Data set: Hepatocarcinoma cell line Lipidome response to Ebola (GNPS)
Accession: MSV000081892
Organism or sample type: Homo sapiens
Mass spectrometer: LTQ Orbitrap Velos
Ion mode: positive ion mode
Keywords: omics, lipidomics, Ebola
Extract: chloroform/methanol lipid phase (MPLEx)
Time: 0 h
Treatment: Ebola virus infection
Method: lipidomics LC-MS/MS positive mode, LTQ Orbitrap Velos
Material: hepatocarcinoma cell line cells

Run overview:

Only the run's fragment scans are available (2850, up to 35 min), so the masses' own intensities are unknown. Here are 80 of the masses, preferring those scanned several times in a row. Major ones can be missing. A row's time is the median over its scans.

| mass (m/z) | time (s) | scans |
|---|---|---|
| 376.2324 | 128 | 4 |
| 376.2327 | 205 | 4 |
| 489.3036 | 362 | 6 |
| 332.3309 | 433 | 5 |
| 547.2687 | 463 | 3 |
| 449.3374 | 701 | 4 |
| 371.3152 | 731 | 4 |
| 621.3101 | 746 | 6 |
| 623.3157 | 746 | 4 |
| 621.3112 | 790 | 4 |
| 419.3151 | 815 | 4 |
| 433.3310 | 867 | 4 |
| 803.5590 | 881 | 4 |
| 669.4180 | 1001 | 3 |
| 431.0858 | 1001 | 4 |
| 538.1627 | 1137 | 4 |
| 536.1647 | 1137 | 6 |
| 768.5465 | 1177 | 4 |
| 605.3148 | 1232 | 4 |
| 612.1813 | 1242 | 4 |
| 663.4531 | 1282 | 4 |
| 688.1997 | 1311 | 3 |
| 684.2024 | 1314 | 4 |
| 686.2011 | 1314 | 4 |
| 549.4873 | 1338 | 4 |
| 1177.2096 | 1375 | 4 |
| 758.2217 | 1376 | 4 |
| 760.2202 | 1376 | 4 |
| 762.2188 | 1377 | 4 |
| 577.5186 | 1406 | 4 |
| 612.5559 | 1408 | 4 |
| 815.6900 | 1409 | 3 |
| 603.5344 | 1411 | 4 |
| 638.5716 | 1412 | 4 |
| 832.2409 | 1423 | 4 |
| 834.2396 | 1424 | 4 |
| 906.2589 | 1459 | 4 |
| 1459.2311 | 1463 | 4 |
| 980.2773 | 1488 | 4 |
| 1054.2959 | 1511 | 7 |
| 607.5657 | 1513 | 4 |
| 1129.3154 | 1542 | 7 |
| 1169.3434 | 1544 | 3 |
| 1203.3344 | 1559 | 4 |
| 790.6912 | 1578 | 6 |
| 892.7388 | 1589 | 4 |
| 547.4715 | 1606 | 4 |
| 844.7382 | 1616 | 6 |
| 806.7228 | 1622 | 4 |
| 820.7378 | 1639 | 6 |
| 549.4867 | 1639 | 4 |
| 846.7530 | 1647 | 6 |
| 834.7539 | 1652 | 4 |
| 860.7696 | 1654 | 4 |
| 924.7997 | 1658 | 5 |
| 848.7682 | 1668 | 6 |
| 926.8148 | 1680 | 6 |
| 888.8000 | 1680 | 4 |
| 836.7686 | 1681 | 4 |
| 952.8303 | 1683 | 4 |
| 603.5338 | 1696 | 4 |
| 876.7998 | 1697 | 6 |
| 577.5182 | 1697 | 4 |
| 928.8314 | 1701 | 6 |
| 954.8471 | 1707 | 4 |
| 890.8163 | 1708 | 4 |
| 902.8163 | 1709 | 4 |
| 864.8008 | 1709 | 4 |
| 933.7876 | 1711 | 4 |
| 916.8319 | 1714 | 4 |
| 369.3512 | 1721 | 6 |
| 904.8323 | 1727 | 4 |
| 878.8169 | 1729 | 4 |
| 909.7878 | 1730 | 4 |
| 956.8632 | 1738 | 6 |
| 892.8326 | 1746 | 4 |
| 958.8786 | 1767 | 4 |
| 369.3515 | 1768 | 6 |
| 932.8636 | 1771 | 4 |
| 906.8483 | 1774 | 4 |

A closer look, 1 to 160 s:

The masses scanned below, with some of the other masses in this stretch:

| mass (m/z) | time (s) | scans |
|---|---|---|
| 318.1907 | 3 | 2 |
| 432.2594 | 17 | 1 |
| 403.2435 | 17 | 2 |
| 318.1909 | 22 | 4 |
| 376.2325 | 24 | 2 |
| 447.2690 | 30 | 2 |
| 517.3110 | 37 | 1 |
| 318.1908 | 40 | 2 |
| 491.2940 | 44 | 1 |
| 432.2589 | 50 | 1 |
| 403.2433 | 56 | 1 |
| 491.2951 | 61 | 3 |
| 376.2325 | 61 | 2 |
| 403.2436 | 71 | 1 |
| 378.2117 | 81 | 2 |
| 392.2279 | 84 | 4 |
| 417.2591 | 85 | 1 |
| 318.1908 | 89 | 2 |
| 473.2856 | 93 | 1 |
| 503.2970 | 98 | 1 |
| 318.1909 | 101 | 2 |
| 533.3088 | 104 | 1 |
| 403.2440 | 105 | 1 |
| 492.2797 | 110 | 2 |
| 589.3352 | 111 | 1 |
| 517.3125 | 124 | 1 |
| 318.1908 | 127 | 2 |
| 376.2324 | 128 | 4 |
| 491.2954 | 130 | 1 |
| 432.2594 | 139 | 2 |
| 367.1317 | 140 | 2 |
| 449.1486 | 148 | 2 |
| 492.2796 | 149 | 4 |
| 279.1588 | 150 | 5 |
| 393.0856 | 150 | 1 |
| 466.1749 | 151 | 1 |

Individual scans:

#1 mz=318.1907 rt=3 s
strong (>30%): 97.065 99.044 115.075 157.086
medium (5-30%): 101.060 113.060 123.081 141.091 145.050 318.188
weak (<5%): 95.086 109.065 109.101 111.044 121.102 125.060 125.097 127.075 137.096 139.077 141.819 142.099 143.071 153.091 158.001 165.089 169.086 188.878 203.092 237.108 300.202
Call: Likely formula C15H24O6 ([M+NH4]+, ion C15H28NO6+). (p = 0.93).
Annotated peaks:
  318.188 = C15H28NO6+ (precursor)
  203.092 = C9H15O5+ loss of C6H13NO
  169.086 = C9H13O3+ loss of C6H15NO3
  157.086 = C8H13O3+ loss of C7H15NO3
  145.050 = C6H9O4+ loss of C9H19NO2
  141.091 = C8H13O2+ loss of C7H15NO4
  137.096 = C9H13O+ loss of C6H15NO5
  127.075 = C7H11O2+ loss of C8H17NO4
  125.060 = C7H9O2+ loss of C8H19NO4
  123.081 = C8H11O+ loss of C7H17NO5
  115.075 = C6H11O2+
  113.060 = C6H9O2+
  111.044 = C6H7O2+
  109.065 = C7H9O+
  101.060 = C5H9O2+
  99.044 = C5H7O2+
  97.065 = C6H9O+
  95.086 = C7H11+

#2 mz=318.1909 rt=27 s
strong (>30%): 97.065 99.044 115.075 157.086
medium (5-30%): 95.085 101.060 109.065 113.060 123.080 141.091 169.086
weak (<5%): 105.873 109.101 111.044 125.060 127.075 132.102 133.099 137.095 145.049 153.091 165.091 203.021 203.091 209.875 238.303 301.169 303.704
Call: Likely formula C15H24O6 ([M+NH4]+, ion C15H28NO6+). (p = 0.93).
Annotated peaks:
  169.086 = C9H13O3+ loss of C6H15NO3
  157.086 = C8H13O3+ loss of C7H15NO3
  145.049 = C6H9O4+ loss of C9H19NO2
  141.091 = C8H13O2+ loss of C7H15NO4
  137.095 = C9H13O+ loss of C6H15NO5
  125.060 = C7H9O2+ loss of C8H19NO4
  123.080 = C8H11O+ loss of C7H17NO5
  115.075 = C6H11O2+
  113.060 = C6H9O2+
  109.065 = C7H9O+
  101.060 = C5H9O2+
  99.044 = C5H7O2+
  97.065 = C6H9O+
  95.085 = C7H11+

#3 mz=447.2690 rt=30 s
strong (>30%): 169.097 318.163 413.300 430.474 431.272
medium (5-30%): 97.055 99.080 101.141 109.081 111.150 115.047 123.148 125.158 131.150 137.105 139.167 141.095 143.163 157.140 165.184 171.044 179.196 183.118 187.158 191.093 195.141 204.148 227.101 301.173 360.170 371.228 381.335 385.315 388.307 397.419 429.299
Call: Fragments with one fitting formula: 169.097 C8H13N2O2+, 99.080 C6H11O+. Formula: undetermined. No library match.

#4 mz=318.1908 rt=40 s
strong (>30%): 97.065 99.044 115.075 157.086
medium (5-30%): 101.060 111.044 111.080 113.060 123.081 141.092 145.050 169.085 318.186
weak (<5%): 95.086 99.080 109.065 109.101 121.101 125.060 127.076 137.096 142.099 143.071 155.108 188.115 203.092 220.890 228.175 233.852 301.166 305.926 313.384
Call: The ion is C15H28NO6+. (p = 0.98).
Annotated peaks:
  203.092 = C9H15O5+ loss of C6H13NO
  169.085 = C9H13O3+ loss of C6H15NO3
  157.086 = C8H13O3+ loss of C7H15NO3
  145.050 = C6H9O4+ loss of C9H19NO2
  141.092 = C8H13O2+ loss of C7H15NO4
  137.096 = C9H13O+ loss of C6H15NO5
  125.060 = C7H9O2+ loss of C8H19NO4
  123.081 = C8H11O+ loss of C7H17NO5
  115.075 = C6H11O2+
  113.060 = C6H9O2+
  111.080 = C7H11O+
  111.044 = C6H7O2+
  109.065 = C7H9O+
  101.060 = C5H9O2+
  99.044 = C5H7O2+
  97.065 = C6H9O+

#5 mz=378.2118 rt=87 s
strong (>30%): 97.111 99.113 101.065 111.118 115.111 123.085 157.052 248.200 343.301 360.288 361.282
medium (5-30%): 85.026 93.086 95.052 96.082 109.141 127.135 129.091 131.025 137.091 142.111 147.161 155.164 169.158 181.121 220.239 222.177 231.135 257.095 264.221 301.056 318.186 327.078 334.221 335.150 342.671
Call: Tentative composition C17H32NO8+. Some main peaks are unassigned, so the spectrum may be mixed.

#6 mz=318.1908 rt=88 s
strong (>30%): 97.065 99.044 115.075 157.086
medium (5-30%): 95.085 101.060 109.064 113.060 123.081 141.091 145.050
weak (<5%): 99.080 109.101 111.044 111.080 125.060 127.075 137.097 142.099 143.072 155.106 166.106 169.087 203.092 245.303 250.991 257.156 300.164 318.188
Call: Likely formula C15H24O6 ([M+NH4]+, ion C15H28NO6+). (p = 0.88).
Possible structures for C15H24O6 [M+NH4]+ (probability):
  0.11 CC=COC1C(C2COC(C)(C)O2)OC2OC(C)(C)OC21
  0.89 not listed
Annotated peaks:
  318.188 = C15H28NO6+ (precursor)
  169.087 = C9H13O3+ loss of C6H15NO3
  157.086 = C8H13O3+ loss of C7H15NO3
  145.050 = C6H9O4+ loss of C9H19NO2
  141.091 = C8H13O2+ loss of C7H15NO4
  137.097 = C9H13O+ loss of C6H15NO5
  123.081 = C8H11O+ loss of C7H17NO5
  115.075 = C6H11O2+
  113.060 = C6H9O2+
  111.080 = C7H11O+
  109.101 = C8H13+
  109.064 = C7H9O+
  101.060 = C5H9O2+
  99.044 = C5H7O2+
  97.065 = C6H9O+
  95.085 = C7H11+

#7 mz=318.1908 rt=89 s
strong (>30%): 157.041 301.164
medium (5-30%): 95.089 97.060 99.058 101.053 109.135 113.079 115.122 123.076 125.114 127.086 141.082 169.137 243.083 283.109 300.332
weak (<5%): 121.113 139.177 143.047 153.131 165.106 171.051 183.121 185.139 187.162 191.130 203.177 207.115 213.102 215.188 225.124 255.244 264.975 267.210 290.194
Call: The ion is C15H28NO6+. A better scan would help confirm this. Some main peaks are unassigned, so the spectrum may be mixed.

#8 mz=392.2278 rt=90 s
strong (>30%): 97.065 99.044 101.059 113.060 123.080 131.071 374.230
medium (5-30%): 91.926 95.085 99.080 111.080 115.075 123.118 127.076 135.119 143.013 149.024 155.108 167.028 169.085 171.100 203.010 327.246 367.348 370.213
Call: Tentative composition C18H34NO8+. (p = 0.64).
Annotated peaks:
  155.108 = C9H15O2+
  149.024 = C8H5O3+
  131.071 = C6H11O3+
  127.076 = C7H11O2+
  123.118 = C9H15+
  123.080 = C8H11O+
  115.075 = C6H11O2+
  113.060 = C6H9O2+
  111.080 = C7H11O+
  101.059 = C5H9O2+
  99.080 = C6H11O+
  99.044 = C5H7O2+
  97.065 = C6H9O+
  95.085 = C7H11+

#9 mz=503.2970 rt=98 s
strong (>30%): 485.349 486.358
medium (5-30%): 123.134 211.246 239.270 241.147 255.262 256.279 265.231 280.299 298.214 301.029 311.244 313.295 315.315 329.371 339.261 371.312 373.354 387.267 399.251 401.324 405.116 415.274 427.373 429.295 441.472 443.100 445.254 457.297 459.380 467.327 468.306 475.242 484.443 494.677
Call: Tentative composition C27H44NaO7+. Some main peaks are unassigned, so the spectrum may be mixed.

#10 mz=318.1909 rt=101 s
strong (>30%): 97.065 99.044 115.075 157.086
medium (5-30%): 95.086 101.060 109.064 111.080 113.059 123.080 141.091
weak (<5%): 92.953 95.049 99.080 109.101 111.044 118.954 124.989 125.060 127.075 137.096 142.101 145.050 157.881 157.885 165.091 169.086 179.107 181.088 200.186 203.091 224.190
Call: Likely formula C15H24O6 ([M+NH4]+, ion C15H28NO6+). (p = 0.88).
Possible structures for C15H24O6 [M+NH4]+ (probability):
  0.11 CC=COC1C(C2COC(C)(C)O2)OC2OC(C)(C)OC21
  0.89 not listed
Annotated peaks:
  169.086 = C9H13O3+ loss of C6H15NO3
  165.091 = C10H13O2+
  157.086 = C8H13O3+ loss of C7H15NO3
  141.091 = C8H13O2+ loss of C7H15NO4
  125.060 = C7H9O2+ loss of C8H19NO4
  123.080 = C8H11O+ loss of C7H17NO5
  115.075 = C6H11O2+
  113.059 = C6H9O2+
  111.080 = C7H11O+
  111.044 = C6H7O2+
  109.064 = C7H9O+
  101.060 = C5H9O2+
  99.044 = C5H7O2+
  97.065 = C6H9O+
  95.086 = C7H11+

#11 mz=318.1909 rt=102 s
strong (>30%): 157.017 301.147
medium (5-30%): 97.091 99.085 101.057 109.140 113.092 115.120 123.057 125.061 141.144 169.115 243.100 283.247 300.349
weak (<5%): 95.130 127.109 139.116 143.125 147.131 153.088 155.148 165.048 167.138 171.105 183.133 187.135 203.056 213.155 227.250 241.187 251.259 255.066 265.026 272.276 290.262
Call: Tentative composition C15H28NO6+. A better scan would help confirm this. Some main peaks are unassigned, so the spectrum may be mixed.

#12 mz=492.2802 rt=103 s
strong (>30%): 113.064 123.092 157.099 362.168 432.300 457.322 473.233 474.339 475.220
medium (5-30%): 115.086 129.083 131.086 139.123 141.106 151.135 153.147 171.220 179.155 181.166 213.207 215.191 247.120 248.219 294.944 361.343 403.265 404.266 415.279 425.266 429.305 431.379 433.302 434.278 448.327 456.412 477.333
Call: Tentative composition C23H42NO10+. A better scan would help confirm this. Some main peaks are unassigned, so the spectrum may be mixed.

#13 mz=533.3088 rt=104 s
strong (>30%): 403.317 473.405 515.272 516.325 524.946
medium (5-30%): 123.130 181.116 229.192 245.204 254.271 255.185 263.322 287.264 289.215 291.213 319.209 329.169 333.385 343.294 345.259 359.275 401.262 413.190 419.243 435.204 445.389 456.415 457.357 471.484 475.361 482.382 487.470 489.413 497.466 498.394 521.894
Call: Tentative composition C28H46NaO8+. A better scan would help confirm this. Some main peaks are unassigned, so the spectrum may be mixed.

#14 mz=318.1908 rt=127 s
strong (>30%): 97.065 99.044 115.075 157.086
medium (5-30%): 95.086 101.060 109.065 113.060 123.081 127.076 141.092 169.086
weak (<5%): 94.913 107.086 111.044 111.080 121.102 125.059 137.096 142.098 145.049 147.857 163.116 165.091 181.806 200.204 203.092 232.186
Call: Likely formula C15H24O6 ([M+NH4]+, ion C15H28NO6+). (p = 0.93).
Annotated peaks:
  203.092 = C9H15O5+ loss of C6H13NO
  169.086 = C9H13O3+ loss of C6H15NO3
  157.086 = C8H13O3+ loss of C7H15NO3
  145.049 = C6H9O4+ loss of C9H19NO2
  141.092 = C8H13O2+ loss of C7H15NO4
  137.096 = C9H13O+ loss of C6H15NO5
  127.076 = C7H11O2+ loss of C8H17NO4
  123.081 = C8H11O+ loss of C7H17NO5
  115.075 = C6H11O2+
  113.060 = C6H9O2+
  111.044 = C6H7O2+
  109.065 = C7H9O+
  101.060 = C5H9O2+
  99.044 = C5H7O2+
  97.065 = C6H9O+
  95.086 = C7H11+

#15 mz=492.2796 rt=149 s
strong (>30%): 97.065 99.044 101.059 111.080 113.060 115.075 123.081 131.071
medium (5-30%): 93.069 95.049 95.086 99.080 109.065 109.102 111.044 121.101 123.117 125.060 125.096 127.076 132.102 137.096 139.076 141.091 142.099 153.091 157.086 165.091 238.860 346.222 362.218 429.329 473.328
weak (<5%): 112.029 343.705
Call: The ion is C23H42NO10+. (p = 0.95).
Annotated peaks:
  362.218 = C17H32NO7+ loss of C6H10O3
  346.222 = C17H32NO6+ loss of C6H10O4
  165.091 = C10H13O2+
  157.086 = C8H13O3+
  153.091 = C9H13O2+
  141.091 = C8H13O2+
  139.076 = C8H11O2+
  137.096 = C9H13O+
  131.071 = C6H11O3+
  127.076 = C7H11O2+
  125.096 = C8H13O+
  125.060 = C7H9O2+
  123.117 = C9H15+
  123.081 = C8H11O+
  121.101 = C9H13+
  115.075 = C6H11O2+
  113.060 = C6H9O2+
  111.080 = C7H11O+
  111.044 = C6H7O2+
  109.102 = C8H13+
  109.065 = C7H9O+
  101.059 = C5H9O2+
  99.080 = C6H11O+
  99.044 = C5H7O2+
  97.065 = C6H9O+
  95.086 = C7H11+
  95.049 = C6H7O+
  93.069 = C7H9+

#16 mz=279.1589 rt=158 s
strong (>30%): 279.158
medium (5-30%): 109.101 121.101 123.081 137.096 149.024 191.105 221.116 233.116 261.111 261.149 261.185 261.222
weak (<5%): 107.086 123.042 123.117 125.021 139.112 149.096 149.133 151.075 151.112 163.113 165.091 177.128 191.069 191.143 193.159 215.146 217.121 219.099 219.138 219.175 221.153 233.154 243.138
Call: The ion is C16H23O4+. (p = 1.00).
Annotated peaks:
  279.158 = C16H23O4+ (precursor)
  261.149 = C16H21O3+ loss of H2O
  243.138 = C16H19O2+ loss of 2 H2O
  233.154 = C15H21O2+ loss of CH2O2
  221.153 = C14H21O2+ loss of C2H2O2
  219.138 = C14H19O2+ loss of C2H4O2
  193.159 = C13H21O+ loss of C3H2O3
  191.143 = C13H19O+ loss of C3H4O3
  177.128 = C12H17O+ loss of C4H6O3
  165.091 = C10H13O2+ loss of C6H10O2
  163.113 = C11H15O+ loss of C5H8O3
  151.112 = C10H15O+ loss of C6H8O3
  151.075 = C9H11O2+ loss of C7H12O2
  149.133 = C11H17+ loss of C5H6O4
  149.096 = C10H13O+ loss of C6H10O3
  149.024 = C8H5O3+ loss of C8H18O
  139.112 = C9H15O+ loss of C7H8O3
  137.096 = C9H13O+ loss of C7H10O3
  123.117 = C9H15+ loss of C7H8O4
  123.081 = C8H11O+ loss of C8H12O3
  121.101 = C9H13+ loss of C7H10O4
  109.101 = C8H13+ loss of C8H10O4
  107.086 = C8H11+ loss of C8H12O4

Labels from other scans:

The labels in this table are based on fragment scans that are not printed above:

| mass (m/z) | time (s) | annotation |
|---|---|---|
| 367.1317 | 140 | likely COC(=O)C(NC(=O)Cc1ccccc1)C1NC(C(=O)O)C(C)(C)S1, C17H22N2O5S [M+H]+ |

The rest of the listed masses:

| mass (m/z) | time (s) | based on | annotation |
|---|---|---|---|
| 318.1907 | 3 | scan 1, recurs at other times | probably C15H24O6 [M+NH4]+ (perhaps background, or a peak's tail) |
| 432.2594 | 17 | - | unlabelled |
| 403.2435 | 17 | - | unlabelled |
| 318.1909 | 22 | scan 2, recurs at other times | probably C15H24O6 [M+NH4]+ (perhaps background, or a peak's tail) |
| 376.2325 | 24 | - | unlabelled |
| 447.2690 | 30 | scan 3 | unlabelled |
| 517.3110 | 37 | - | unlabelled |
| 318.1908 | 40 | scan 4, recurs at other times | C15H28NO6+ (perhaps background, or a peak's tail) |
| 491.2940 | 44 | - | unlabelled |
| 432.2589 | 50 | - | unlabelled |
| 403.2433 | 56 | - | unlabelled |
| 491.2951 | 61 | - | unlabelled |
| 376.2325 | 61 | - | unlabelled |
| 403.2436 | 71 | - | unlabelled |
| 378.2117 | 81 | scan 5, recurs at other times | tentatively C17H32NO8+ (the spectrum may be mixed) (perhaps background, or a peak's tail) |
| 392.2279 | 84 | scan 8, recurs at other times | tentatively C18H34NO8+ (perhaps background, or a peak's tail) |
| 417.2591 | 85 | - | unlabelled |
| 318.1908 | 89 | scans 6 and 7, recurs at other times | probably C15H24O6 [M+NH4]+ (perhaps background, or a peak's tail) |
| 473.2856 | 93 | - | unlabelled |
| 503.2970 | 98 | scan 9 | tentatively C27H44NaO7+ (the spectrum may be mixed) |
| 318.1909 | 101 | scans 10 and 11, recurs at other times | probably C15H24O6 [M+NH4]+ (perhaps background, or a peak's tail) |
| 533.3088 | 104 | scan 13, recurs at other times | tentatively C28H46NaO8+ (the spectrum may be mixed) (perhaps background, or a peak's tail) |
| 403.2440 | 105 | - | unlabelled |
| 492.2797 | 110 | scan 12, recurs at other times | tentatively C23H42NO10+ (the spectrum may be mixed) (perhaps background, or a peak's tail) |
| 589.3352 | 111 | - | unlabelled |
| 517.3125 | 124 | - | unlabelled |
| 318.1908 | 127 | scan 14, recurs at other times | probably C15H24O6 [M+NH4]+ (perhaps background, or a peak's tail) |
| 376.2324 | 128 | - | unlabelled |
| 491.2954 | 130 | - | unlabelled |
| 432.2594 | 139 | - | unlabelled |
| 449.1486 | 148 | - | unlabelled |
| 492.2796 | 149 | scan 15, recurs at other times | C23H42NO10+ (perhaps background, or a peak's tail) |
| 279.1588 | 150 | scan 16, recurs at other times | C16H23O4+ (perhaps background, or a peak's tail) |
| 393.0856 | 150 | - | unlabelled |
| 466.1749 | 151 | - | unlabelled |